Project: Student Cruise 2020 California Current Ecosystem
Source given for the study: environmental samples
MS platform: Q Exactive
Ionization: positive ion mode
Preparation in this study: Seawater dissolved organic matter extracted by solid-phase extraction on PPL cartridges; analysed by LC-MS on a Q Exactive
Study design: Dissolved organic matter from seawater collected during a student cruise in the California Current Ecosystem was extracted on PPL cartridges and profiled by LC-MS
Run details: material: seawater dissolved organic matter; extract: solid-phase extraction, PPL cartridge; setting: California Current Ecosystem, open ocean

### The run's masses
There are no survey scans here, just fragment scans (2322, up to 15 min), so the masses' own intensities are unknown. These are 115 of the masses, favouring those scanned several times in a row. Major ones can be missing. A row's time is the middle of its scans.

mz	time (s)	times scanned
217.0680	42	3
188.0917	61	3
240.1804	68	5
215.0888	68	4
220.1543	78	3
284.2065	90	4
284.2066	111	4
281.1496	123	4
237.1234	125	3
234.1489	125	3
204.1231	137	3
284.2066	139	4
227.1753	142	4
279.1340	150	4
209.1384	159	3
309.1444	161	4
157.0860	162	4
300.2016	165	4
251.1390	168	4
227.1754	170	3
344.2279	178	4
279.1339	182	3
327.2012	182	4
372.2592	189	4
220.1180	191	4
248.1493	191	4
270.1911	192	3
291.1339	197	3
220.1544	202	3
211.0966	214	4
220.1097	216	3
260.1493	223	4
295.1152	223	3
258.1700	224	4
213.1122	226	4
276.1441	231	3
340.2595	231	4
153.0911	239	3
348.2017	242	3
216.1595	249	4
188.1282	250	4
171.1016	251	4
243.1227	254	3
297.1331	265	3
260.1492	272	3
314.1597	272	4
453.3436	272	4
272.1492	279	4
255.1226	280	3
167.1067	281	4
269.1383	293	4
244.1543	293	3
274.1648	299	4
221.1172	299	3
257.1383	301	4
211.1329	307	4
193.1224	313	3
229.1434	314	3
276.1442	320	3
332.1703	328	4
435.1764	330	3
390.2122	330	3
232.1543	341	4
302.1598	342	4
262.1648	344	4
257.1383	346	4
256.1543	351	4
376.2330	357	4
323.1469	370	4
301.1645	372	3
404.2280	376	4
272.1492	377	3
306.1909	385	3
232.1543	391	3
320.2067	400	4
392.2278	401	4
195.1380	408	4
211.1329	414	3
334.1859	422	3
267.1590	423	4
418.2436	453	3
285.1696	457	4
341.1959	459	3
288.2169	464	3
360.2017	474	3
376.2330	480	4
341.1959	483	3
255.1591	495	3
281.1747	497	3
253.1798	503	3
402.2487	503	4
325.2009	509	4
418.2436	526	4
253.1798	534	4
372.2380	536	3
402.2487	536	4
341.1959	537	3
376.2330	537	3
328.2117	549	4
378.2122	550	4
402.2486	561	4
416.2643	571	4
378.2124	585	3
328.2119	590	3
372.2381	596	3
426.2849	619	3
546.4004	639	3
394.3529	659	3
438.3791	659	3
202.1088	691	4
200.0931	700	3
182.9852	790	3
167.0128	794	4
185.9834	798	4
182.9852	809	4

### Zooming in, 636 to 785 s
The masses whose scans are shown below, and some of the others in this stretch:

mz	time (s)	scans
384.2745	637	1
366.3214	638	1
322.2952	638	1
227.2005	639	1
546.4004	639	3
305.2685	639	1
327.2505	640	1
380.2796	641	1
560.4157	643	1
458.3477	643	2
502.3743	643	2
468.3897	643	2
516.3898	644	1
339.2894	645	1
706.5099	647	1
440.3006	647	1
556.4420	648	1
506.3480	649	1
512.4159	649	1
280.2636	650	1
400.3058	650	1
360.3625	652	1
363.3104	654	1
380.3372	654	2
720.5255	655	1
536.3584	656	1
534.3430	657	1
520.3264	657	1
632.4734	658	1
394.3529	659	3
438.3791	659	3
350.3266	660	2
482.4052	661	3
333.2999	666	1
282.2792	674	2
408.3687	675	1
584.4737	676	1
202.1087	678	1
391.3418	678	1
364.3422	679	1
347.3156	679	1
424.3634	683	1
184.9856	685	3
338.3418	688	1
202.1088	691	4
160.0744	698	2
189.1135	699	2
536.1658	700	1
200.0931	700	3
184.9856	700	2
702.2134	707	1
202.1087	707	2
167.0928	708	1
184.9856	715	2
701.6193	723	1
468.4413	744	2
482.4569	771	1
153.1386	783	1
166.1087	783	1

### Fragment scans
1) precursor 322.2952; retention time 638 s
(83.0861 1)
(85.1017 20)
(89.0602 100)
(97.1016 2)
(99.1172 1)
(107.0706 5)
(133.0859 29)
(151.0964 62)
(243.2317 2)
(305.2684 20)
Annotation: Tentatively 2-[2-(2-undecoxyethoxy)ethoxy]ethanol, CCCCCCCCCCCOCCOCCOCCO or a related isomer (C17H36O4, [M+NH4]+). Confidence 0.69. Class: Organooxygen compounds.
Fragment ions:
  85.1017 C6H13+
  107.0706 C4H11O3+
  151.0964 C6H15O4+ loss of C11H25N

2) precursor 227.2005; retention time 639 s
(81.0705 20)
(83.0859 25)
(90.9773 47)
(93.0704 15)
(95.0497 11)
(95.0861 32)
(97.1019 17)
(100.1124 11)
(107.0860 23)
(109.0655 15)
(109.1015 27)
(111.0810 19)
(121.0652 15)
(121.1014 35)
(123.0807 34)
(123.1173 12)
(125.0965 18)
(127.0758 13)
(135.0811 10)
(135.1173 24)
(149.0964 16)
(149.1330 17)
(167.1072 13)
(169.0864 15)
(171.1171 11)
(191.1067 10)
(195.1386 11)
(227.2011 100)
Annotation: Likely formula C14H26O2 ([M+H]+, ion C14H27O2+). Confidence 0.93.
Fragment ions:
  81.0705 C6H9+ loss of C8H18O2
  83.0859 C6H11+ loss of C8H16O2
  93.0704 C7H9+
  95.0497 C6H7O+
  95.0861 C7H11+ loss of C7H16O2
  97.1019 C7H13+ loss of C7H14O2
  107.0860 C8H11+
  109.0655 C7H9O+
  109.1015 C8H13+ loss of C6H14O2
  111.0810 C7H11O+ loss of C7H16O
  123.1173 C9H15+ loss of C5H12O2
  125.0965 C8H13O+ loss of C6H14O
  127.0758 C7H11O2+ loss of C7H16
  149.1330 C11H17+
  227.2011 precursor

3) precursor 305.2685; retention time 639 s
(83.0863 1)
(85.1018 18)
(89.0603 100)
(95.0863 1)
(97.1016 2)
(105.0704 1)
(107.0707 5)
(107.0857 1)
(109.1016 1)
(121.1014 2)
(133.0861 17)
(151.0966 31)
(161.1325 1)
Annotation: Comes out with scan 1, and the two masses fit one molecule, C17H36O4, as [M+NH4]+ there and [M+H]+ here. The ion is then C17H37O4+.
Fragment ions:
  85.1018 C6H13+
  107.0707 C4H11O3+ loss of C13H26O
  151.0966 C6H15O4+ loss of C11H22

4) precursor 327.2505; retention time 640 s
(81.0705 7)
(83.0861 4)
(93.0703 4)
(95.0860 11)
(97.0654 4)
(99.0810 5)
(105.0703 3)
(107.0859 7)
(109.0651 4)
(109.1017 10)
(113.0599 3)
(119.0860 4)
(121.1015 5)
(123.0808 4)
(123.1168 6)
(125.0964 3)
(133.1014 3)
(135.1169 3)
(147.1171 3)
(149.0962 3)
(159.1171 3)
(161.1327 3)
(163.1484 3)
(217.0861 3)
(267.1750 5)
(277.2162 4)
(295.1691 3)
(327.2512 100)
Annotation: Comes out with scan 1, and the two masses fit one molecule, C17H36O4, as [M+NH4]+ there and [M+Na]+ here. So this ion is probably C17H36NaO4+.
Fragment ions:
  81.0705 C6H9+
  83.0861 C6H11+
  93.0703 C7H9+
  95.0860 C7H11+
  97.0654 C6H9O+
  99.0810 C6H11O+
  105.0703 C8H9+
  107.0859 C8H11+
  109.0651 C7H9O+
  109.1017 C8H13+
  113.0599 C6H9O2+
  119.0860 C9H11+
  123.1168 C9H15+
  125.0964 C8H13O+
  133.1014 C10H13+
  135.1169 C10H15+
  147.1171 C11H15+
  161.1327 C12H17+
  163.1484 C12H19+
  327.2512 precursor

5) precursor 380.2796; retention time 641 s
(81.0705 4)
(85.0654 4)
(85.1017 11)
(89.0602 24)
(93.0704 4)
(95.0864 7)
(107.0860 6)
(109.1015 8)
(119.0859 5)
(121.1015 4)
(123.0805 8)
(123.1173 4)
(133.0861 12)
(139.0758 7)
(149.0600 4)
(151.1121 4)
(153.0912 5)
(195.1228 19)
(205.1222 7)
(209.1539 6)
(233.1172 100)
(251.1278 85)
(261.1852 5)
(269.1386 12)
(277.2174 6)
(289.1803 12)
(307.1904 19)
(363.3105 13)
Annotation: Likely formula C22H34O4 ([M+NH4]+, ion C22H38NO4+). Much of the strong signal is not assigned to this ion.

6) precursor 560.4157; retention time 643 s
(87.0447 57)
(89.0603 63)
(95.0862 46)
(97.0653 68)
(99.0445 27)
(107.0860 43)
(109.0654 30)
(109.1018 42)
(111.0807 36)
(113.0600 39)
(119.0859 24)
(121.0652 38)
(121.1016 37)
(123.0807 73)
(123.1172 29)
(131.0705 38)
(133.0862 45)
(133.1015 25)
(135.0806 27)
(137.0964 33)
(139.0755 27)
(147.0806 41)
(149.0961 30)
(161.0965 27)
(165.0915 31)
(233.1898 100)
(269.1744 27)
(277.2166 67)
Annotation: Likely formula C30H54O8 ([M+NH4]+, ion C30H58NO8+). Confidence 0.75.
Fragment ions:
  87.0447 C4H7O2+
  95.0862 C7H11+
  97.0653 C6H9O+
  99.0445 C5H7O2+
  107.0860 C8H11+
  109.0654 C7H9O+
  109.1018 C8H13+
  111.0807 C7H11O+
  113.0600 C6H9O2+
  119.0859 C9H11+
  121.0652 C8H9O+
  123.1172 C9H15+
  131.0705 C6H11O3+
  133.1015 C10H13+
  135.0806 C9H11O+
  139.0755 C8H11O2+
  147.0806 C10H11O+
  149.0961 C10H13O+
  161.0965 C11H13O+
  165.0915 C10H13O2+
  277.2166 C18H29O2+

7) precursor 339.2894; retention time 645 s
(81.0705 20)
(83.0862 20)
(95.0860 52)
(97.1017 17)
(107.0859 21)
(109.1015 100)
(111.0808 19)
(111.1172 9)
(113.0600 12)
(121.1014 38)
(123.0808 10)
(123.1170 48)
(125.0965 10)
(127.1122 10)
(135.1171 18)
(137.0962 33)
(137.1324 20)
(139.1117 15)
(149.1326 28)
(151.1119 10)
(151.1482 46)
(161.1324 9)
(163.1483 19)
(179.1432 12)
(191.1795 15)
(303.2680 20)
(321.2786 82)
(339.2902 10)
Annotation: The ion is C21H39O3+. Confidence 0.99.
Fragment ions:
  81.0705 C6H9+
  83.0862 C6H11+
  95.0860 C7H11+
  97.1017 C7H13+
  107.0859 C8H11+
  109.1015 C8H13+
  111.0808 C7H11O+
  111.1172 C8H15+
  113.0600 C6H9O2+
  123.1170 C9H15+
  125.0965 C8H13O+
  127.1122 C8H15O+
  135.1171 C10H15+
  137.1324 C10H17+
  139.1117 C9H15O+
  149.1326 C11H17+ loss of C10H22O3
  151.1119 C10H15O+ loss of C11H24O2
  151.1482 C11H19+ loss of C10H20O3
  161.1324 C12H17+
  163.1483 C12H19+ loss of C9H20O3
  179.1432 C12H19O+ loss of C9H20O2
  191.1795 C14H23+ loss of C7H16O3
  339.2902 precursor

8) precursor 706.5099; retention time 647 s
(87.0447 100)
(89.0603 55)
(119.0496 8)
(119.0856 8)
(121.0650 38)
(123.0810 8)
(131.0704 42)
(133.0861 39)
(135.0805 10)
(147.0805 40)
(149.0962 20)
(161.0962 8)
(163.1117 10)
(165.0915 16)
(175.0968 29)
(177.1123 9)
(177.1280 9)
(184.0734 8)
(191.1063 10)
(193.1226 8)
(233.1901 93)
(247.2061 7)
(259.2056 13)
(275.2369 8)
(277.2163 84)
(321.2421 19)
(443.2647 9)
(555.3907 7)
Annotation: Likely formula C37H68O11 ([M+NH4]+, ion C37H72NO11+). Confidence 0.93.
Fragment ions:
  87.0447 C4H7O2+
  119.0496 C8H7O+
  119.0856 C9H11+
  121.0650 C8H9O+
  131.0704 C6H11O3+
  135.0805 C9H11O+
  147.0805 C10H11O+
  149.0962 C10H13O+
  161.0962 C11H13O+
  163.1117 C11H15O+
  165.0915 C10H13O2+
  175.0968 C8H15O4+
  177.1280 C12H17O+
  193.1226 C12H17O2+
  233.1901 C16H25O+
  247.2061 C17H27O+
  277.2163 C18H29O2+

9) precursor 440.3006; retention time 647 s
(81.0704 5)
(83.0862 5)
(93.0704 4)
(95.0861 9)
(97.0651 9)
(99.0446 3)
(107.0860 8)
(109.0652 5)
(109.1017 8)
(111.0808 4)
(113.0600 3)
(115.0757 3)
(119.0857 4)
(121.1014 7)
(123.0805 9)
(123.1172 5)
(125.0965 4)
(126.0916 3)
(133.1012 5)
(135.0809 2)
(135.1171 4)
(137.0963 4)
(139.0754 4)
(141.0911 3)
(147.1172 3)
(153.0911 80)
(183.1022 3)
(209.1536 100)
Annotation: Ion formula probably C24H42NO6+. Confidence 0.70.
Fragment ions:
  81.0704 C6H9+
  83.0862 C6H11+
  93.0704 C7H9+
  95.0861 C7H11+
  97.0651 C6H9O+
  107.0860 C8H11+
  109.0652 C7H9O+
  109.1017 C8H13+
  111.0808 C7H11O+
  119.0857 C9H11+
  123.1172 C9H15+
  133.1012 C10H13+
  135.1171 C10H15+
  139.0754 C8H11O2+
  153.0911 C9H13O2+
  209.1536 C13H21O2+

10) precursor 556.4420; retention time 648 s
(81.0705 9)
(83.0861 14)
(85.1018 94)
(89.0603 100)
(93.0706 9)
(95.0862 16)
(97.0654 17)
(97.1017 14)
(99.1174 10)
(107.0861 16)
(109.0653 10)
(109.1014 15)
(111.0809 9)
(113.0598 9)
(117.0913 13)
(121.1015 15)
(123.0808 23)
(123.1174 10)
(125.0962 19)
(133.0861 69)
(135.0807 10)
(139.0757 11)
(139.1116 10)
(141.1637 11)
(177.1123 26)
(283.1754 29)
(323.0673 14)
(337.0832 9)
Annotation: Likely formula C28H58O9 ([M+NH4]+, ion C28H62NO9+). Confidence 0.92. Class: Organooxygen compounds.
Fragment ions:
  81.0705 C6H9+
  83.0861 C6H11+
  85.1018 C6H13+
  89.0603 C4H9O2+
  93.0706 C7H9+
  95.0862 C7H11+
  97.0654 C6H9O+
  97.1017 C7H13+
  99.1174 C7H15+
  107.0861 C8H11+
  109.0653 C7H9O+
  109.1014 C8H13+
  111.0809 C7H11O+
  113.0598 C6H9O2+
  117.0913 C6H13O2+
  123.1174 C9H15+
  125.0962 C8H13O+
  133.0861 C6H13O3+
  135.0807 C9H11O+
  139.0757 C8H11O2+
  139.1116 C9H15O+
  141.1637 C10H21+
  177.1123 C8H17O4+
  283.1754 C12H27O7+
Structure candidates for C28H58O9 [M+NH4]+, most likely first:
  0.50 Octaethylene glycol monododecyl ether, CCCCCCCCCCCCOCCOCCOCCOCCOCCOCCOCCOCCO
  0.04 CCCCCCCOCCOCCOCCOCCOCCOCCOCCOCCOCCCCC
  0.46 something else

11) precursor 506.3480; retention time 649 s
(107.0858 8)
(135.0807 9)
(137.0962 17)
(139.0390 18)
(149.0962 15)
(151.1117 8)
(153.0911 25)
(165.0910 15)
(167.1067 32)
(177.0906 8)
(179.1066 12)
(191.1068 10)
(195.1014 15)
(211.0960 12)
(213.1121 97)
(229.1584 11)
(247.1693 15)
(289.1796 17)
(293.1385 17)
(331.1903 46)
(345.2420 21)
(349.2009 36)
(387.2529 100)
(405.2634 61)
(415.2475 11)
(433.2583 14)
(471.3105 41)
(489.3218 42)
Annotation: Likely formula C29H44O6 ([M+NH4]+, ion C29H48NO6+).

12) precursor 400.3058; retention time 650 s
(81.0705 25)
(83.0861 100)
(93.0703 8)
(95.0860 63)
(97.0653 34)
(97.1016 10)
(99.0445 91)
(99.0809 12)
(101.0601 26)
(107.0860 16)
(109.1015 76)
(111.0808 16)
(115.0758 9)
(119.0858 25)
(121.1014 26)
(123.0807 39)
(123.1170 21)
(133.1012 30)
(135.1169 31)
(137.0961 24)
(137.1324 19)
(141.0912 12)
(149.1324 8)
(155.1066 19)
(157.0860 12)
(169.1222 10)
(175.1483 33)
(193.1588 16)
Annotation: Ion formula probably C22H42NO5+. Confidence 0.72.
Fragment ions:
  81.0705 C6H9+
  83.0861 C6H11+
  93.0703 C7H9+
  95.0860 C7H11+
  97.0653 C6H9O+
  97.1016 C7H13+
  99.0445 C5H7O2+
  99.0809 C6H11O+
  101.0601 C5H9O2+
  107.0860 C8H11+
  109.1015 C8H13+
  111.0808 C7H11O+
  115.0758 C6H11O2+
  119.0858 C9H11+
  123.1170 C9H15+
  133.1012 C10H13+
  135.1169 C10H15+
  137.1324 C10H17+
  141.0912 C8H13O2+
  149.1324 C11H17+
  155.1066 C9H15O2+
  157.0860 C8H13O3+
  169.1222 C10H17O2+
  175.1483 C13H19+
  193.1588 C13H21O+

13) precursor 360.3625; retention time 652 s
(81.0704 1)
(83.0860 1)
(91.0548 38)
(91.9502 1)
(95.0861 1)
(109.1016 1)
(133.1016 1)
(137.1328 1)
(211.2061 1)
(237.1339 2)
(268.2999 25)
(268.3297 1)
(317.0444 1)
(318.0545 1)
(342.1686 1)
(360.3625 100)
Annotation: [M]+ of C25H46N: Cetalkonium, CCCCCCCCCCCCCCCC[N+](C)(C)Cc1ccccc1, or an isomer much like it. Confidence 0.96. Class: Benzene and substituted derivatives.
Fragment ions:
  91.0548 C7H7+
  268.2999 C18H38N+ loss of C7H8
  360.3625 precursor

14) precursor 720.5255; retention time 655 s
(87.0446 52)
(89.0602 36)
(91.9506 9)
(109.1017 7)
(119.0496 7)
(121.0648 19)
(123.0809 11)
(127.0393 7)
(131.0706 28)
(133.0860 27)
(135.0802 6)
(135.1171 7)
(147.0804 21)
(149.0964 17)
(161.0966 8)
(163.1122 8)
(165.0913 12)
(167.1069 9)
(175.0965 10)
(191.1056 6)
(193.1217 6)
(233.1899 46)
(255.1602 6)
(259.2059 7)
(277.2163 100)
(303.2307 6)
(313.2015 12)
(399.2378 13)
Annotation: Likely formula C38H70O11 ([M+NH4]+, ion C38H74NO11+). Confidence 0.91.
Fragment ions:
  87.0446 C4H7O2+
  109.1017 C8H13+
  119.0496 C8H7O+
  121.0648 C8H9O+
  127.0393 C6H7O3+
  131.0706 C6H11O3+
  135.0802 C9H11O+
  135.1171 C10H15+
  147.0804 C10H11O+
  149.0964 C10H13O+
  161.0966 C11H13O+
  163.1122 C11H15O+
  165.0913 C10H13O2+
  167.1069 C10H15O2+
  175.0965 C8H15O4+
  233.1899 C16H25O+
  255.1602 C14H23O4+
  259.2059 C18H27O+
  277.2163 C18H29O2+
  313.2015 C17H29O5+

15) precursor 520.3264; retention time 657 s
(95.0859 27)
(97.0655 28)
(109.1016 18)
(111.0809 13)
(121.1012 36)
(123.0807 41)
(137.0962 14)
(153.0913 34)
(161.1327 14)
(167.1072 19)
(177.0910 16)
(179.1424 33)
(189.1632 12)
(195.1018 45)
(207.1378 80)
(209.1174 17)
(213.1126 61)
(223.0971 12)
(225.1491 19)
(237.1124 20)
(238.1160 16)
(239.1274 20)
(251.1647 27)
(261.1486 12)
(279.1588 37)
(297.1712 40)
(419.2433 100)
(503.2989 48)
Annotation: Likely formula C29H42O7 ([M+NH4]+, ion C29H46NO7+). Confidence 0.81.
Fragment ions:
  95.0859 C7H11+
  97.0655 C6H9O+
  109.1016 C8H13+
  111.0809 C7H11O+
  153.0913 C9H13O2+
  161.1327 C12H17+
  167.1072 C10H15O2+
  177.0910 C11H13O2+
  195.1018 C11H15O3+
  207.1378 C13H19O2+
  209.1174 C12H17O3+
  213.1126 C11H17O4+
  223.0971 C12H15O4+
  225.1491 C13H21O3+
  237.1124 C13H17O4+
  251.1647 C15H23O3+
  261.1486 C16H21O3+
  297.1712 C16H25O5+
  419.2433 C24H35O6+ loss of C5H11NO

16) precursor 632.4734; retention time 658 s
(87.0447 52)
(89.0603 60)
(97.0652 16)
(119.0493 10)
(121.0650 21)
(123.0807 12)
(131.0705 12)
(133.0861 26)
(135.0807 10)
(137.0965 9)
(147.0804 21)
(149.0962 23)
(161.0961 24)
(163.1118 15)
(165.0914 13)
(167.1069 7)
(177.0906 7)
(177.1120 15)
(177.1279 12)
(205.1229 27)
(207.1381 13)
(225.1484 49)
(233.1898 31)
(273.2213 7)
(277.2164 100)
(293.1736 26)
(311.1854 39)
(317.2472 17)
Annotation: Likely formula C34H62O9 ([M+NH4]+, ion C34H66NO9+). Confidence 0.97.
Fragment ions:
  87.0447 C4H7O2+
  97.0652 C6H9O+
  119.0493 C8H7O+
  121.0650 C8H9O+
  131.0705 C6H11O3+
  135.0807 C9H11O+
  147.0804 C10H11O+
  149.0962 C10H13O+
  161.0961 C11H13O+
  163.1118 C11H15O+
  165.0914 C10H13O2+
  167.1069 C10H15O2+
  177.1279 C12H17O+
  205.1229 C13H17O2+
  207.1381 C13H19O2+
  225.1484 C13H21O3+
  233.1898 C16H25O+
  273.2213 C19H29O+
  277.2164 C18H29O2+

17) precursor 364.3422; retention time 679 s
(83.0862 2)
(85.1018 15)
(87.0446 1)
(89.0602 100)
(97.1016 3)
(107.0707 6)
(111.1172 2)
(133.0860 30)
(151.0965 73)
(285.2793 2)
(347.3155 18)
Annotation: Tentatively 2-[2-(2-tetradecoxyethoxy)ethoxy]ethanol, CCCCCCCCCCCCCCOCCOCCOCCO or a related isomer (C20H42O4, [M+NH4]+). Confidence 0.61. Class: Organooxygen compounds.
Fragment ions:
  85.1018 C6H13+
  107.0707 C4H11O3+
  151.0965 C6H15O4+

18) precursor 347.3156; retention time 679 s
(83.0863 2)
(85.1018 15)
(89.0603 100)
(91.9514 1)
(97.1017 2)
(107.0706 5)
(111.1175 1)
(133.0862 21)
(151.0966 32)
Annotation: Appears at about the same time as scan 17, and together they fit one molecule, C20H42O4, as [M+NH4]+ there and [M+H]+ here. That would make the ion C20H43O4+.
Fragment ions:
  85.1018 C6H13+
  107.0706 C4H11O3+
  151.0966 C6H15O4+ loss of C14H28

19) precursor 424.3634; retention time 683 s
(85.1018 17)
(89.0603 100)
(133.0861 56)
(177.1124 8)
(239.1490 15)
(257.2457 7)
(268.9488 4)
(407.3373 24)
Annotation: [M+NH4]+ of C22H46O6: Laureth-5, CCCCCCCCCCCCOCCOCCOCCOCCOCCO, or an isomer much like it. Confidence 0.94. Class: Organooxygen compounds.
Fragment ions:
  85.1018 C6H13+
  239.1490 C10H23O6+ loss of C12H27N
  407.3373 C22H47O6+ loss of NH3
Structure candidates for C22H46O6 [M+NH4]+, most likely first:
  0.41 Laureth-5, CCCCCCCCCCCCOCCOCCOCCOCCOCCO
  0.59 something else

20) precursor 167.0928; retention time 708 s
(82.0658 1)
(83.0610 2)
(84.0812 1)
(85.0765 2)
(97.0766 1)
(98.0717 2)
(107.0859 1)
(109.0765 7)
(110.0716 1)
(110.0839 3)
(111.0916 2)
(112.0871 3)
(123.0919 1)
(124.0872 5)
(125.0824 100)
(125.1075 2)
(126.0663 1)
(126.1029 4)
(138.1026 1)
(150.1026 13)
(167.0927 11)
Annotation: Likely formula C7H10N4O ([M+H]+, ion C7H11N4O+). Confidence 0.94. Class: Organonitrogen compounds.
Fragment ions:
  109.0765 C6H9N2+ loss of CH2N2O
  124.0872 C6H10N3+ loss of HNCO
  125.0824 C5H9N4+ loss of C2H2O
  167.0927 precursor
Structure candidates for C7H10N4O [M+H]+, most likely first:
  0.06 CC(=O)Nc1nc(C)nc(C)n1 (in silico)
  0.05 CC(=O)Nc1nnc(C)c(C)n1 (in silico)
  0.04 N-[6-(methylamino)pyrimidin-4-yl]acetamide, CNc1cc(NC(C)=O)ncn1
  0.85 something else

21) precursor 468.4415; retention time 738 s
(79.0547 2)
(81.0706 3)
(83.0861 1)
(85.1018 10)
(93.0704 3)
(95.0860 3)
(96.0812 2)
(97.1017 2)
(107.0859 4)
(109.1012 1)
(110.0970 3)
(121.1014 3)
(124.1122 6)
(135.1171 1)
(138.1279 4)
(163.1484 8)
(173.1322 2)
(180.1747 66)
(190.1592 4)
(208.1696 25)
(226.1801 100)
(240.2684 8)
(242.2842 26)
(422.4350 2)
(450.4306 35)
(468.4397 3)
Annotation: Likely formula C29H57NO3 ([M+H]+, ion C29H58NO3+). Confidence 0.99. Class: Fatty Acyls.
Fragment ions:
  85.1018 C6H13+
  107.0859 C8H11+
  124.1122 C8H14N+
  138.1279 C9H16N+
  163.1484 C12H19+
  180.1747 C12H22N+
  190.1592 C13H20N+
  208.1696 C13H22NO+
  226.1801 C13H24NO2+
  242.2842 C16H36N+
  468.4397 precursor
Structure candidates for C29H57NO3 [M+H]+, most likely first:
  0.16 CCCCCCCCCCCCCCCCNC(=O)CCCCCCCCCCCC(=O)O (in silico)
  0.84 something else

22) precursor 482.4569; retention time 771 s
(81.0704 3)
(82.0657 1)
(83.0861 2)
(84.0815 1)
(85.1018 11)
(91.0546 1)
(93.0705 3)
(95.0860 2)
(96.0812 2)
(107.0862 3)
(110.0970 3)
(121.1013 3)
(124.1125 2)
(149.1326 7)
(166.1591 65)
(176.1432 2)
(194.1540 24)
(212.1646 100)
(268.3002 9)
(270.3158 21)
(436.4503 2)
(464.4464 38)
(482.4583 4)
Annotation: Likely formula C30H59NO3 ([M+H]+, ion C30H60NO3+). Confidence 0.99. Class: Fatty Acyls.
Fragment ions:
  85.1018 C6H13+
  149.1326 C11H17+
  166.1591 C11H20N+
  194.1540 C12H20NO+
  212.1646 C12H22NO2+
  268.3002 C18H38N+
  270.3158 C18H40N+
  482.4583 precursor

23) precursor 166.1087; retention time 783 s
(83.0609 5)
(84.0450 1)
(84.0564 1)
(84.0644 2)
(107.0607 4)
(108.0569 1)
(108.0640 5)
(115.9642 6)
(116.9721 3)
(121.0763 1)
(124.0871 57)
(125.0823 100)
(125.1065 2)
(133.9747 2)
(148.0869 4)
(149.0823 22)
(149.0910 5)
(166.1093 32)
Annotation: The ion is C7H12N5+. Confidence 1.00.
Fragment ions:
  83.0609 C4H7N2+ loss of C3H5N3
  124.0871 C6H10N3+ loss of CH2N2
  125.0823 C5H9N4+ loss of C2H3N
  149.0823 C7H9N4+ loss of NH3
  166.1093 precursor

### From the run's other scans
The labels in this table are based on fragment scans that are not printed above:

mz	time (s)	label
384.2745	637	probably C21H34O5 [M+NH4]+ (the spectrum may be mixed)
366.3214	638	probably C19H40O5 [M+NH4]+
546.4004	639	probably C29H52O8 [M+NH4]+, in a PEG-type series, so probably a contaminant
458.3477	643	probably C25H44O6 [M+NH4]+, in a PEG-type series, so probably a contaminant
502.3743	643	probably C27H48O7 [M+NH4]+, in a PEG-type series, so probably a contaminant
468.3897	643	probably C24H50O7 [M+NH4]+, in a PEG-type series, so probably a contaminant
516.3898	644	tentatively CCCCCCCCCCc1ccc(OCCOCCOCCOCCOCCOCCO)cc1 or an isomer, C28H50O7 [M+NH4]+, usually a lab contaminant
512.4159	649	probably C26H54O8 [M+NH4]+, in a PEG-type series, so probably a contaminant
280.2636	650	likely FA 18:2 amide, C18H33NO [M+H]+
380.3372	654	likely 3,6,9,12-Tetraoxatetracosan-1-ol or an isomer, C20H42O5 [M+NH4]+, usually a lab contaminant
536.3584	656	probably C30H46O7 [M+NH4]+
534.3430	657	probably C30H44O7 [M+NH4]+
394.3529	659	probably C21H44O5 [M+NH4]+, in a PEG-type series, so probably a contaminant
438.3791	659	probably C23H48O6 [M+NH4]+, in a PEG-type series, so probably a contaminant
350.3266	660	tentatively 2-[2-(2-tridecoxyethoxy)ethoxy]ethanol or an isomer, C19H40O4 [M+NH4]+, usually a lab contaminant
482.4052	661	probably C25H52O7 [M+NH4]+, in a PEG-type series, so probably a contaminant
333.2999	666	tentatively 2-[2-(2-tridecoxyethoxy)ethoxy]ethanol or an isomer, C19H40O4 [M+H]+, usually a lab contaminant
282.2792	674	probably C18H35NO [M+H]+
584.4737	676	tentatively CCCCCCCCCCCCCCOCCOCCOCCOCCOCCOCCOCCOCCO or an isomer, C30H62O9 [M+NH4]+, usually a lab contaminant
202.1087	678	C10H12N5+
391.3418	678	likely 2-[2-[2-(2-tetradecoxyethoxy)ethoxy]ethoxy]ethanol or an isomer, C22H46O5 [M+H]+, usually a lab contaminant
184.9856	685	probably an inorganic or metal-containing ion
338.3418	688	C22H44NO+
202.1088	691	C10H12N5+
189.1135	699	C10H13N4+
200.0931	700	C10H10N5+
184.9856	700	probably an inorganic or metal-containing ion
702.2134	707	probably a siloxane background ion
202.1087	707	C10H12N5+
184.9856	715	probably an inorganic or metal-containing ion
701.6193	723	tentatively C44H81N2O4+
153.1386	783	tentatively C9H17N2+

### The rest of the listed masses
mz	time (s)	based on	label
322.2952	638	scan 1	tentatively 2-[2-(2-undecoxyethoxy)ethoxy]ethanol or an isomer, C17H36O4 [M+NH4]+, usually a lab contaminant
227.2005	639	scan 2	probably C14H26O2 [M+H]+
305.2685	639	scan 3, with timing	probably [M+H]+ of the molecule that gives 322.2952 (tentatively 2-[2-(2-undecoxyethoxy)ethoxy]ethanol or an isomer), usually a lab contaminant
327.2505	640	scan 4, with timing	probably [M+Na]+ of the molecule that gives 322.2952 (tentatively 2-[2-(2-undecoxyethoxy)ethoxy]ethanol or an isomer), usually a lab contaminant
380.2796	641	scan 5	probably C22H34O4 [M+NH4]+ (the spectrum may be mixed)
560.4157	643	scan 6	probably C30H54O8 [M+NH4]+
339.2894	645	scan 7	C21H39O3+
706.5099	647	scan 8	probably C37H68O11 [M+NH4]+
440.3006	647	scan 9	tentatively C24H42NO6+
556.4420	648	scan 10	probably C28H58O9 [M+NH4]+, in a PEG-type series, so probably a contaminant
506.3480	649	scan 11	probably C29H44O6 [M+NH4]+
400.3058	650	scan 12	tentatively C22H42NO5+
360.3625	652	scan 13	Cetalkonium or an isomer, C25H46N [M]+, usually a lab contaminant
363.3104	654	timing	probably [M+H]+ of the molecule that gives 380.3372 (likely 3,6,9,12-Tetraoxatetracosan-1-ol or an isomer), usually a lab contaminant
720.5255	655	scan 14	probably C38H70O11 [M+NH4]+
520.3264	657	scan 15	probably C29H42O7 [M+NH4]+
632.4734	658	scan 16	probably C34H62O9 [M+NH4]+
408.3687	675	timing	probably [M+NH4]+ of the molecule that gives 391.3418 (C22H46O5), usually a lab contaminant
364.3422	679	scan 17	tentatively 2-[2-(2-tetradecoxyethoxy)ethoxy]ethanol or an isomer, C20H42O4 [M+NH4]+, usually a lab contaminant
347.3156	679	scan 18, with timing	probably [M+H]+ of the molecule that gives 364.3422 (tentatively 2-[2-(2-tetradecoxyethoxy)ethoxy]ethanol or an isomer), usually a lab contaminant
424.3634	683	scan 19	Laureth-5 or an isomer, C22H46O6 [M+NH4]+, usually a lab contaminant
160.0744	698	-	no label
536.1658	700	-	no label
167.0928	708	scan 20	probably C7H10N4O [M+H]+
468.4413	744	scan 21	probably C29H57NO3 [M+H]+
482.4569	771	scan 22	probably C30H59NO3 [M+H]+
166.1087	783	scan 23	C7H12N5+

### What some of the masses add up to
- At 638 s, 3 masses probably come from one molecule, tentatively 2-[2-(2-undecoxyethoxy)ethoxy]ethanol or an isomer (C17H36O4), usually a lab contaminant: 322.2952 [M+NH4]+, 305.2685 [M+H]+ and 327.2505 [M+Na]+.
- At 654 s, 2 masses probably come from one molecule, likely 3,6,9,12-Tetraoxatetracosan-1-ol or an isomer (C20H42O5), usually a lab contaminant: 380.3372 [M+NH4]+ and 363.3104 [M+H]+.
- At 678 s, 2 masses probably come from one molecule, likely 2-[2-[2-(2-tetradecoxyethoxy)ethoxy]ethoxy]ethanol or an isomer (C22H46O5), usually a lab contaminant: 391.3418 [M+H]+ and 408.3687 [M+NH4]+.
- At 679 s, 2 masses probably come from one molecule, tentatively 2-[2-(2-tetradecoxyethoxy)ethoxy]ethanol or an isomer (C20H42O4), usually a lab contaminant: 364.3422 [M+NH4]+ and 347.3156 [M+H]+.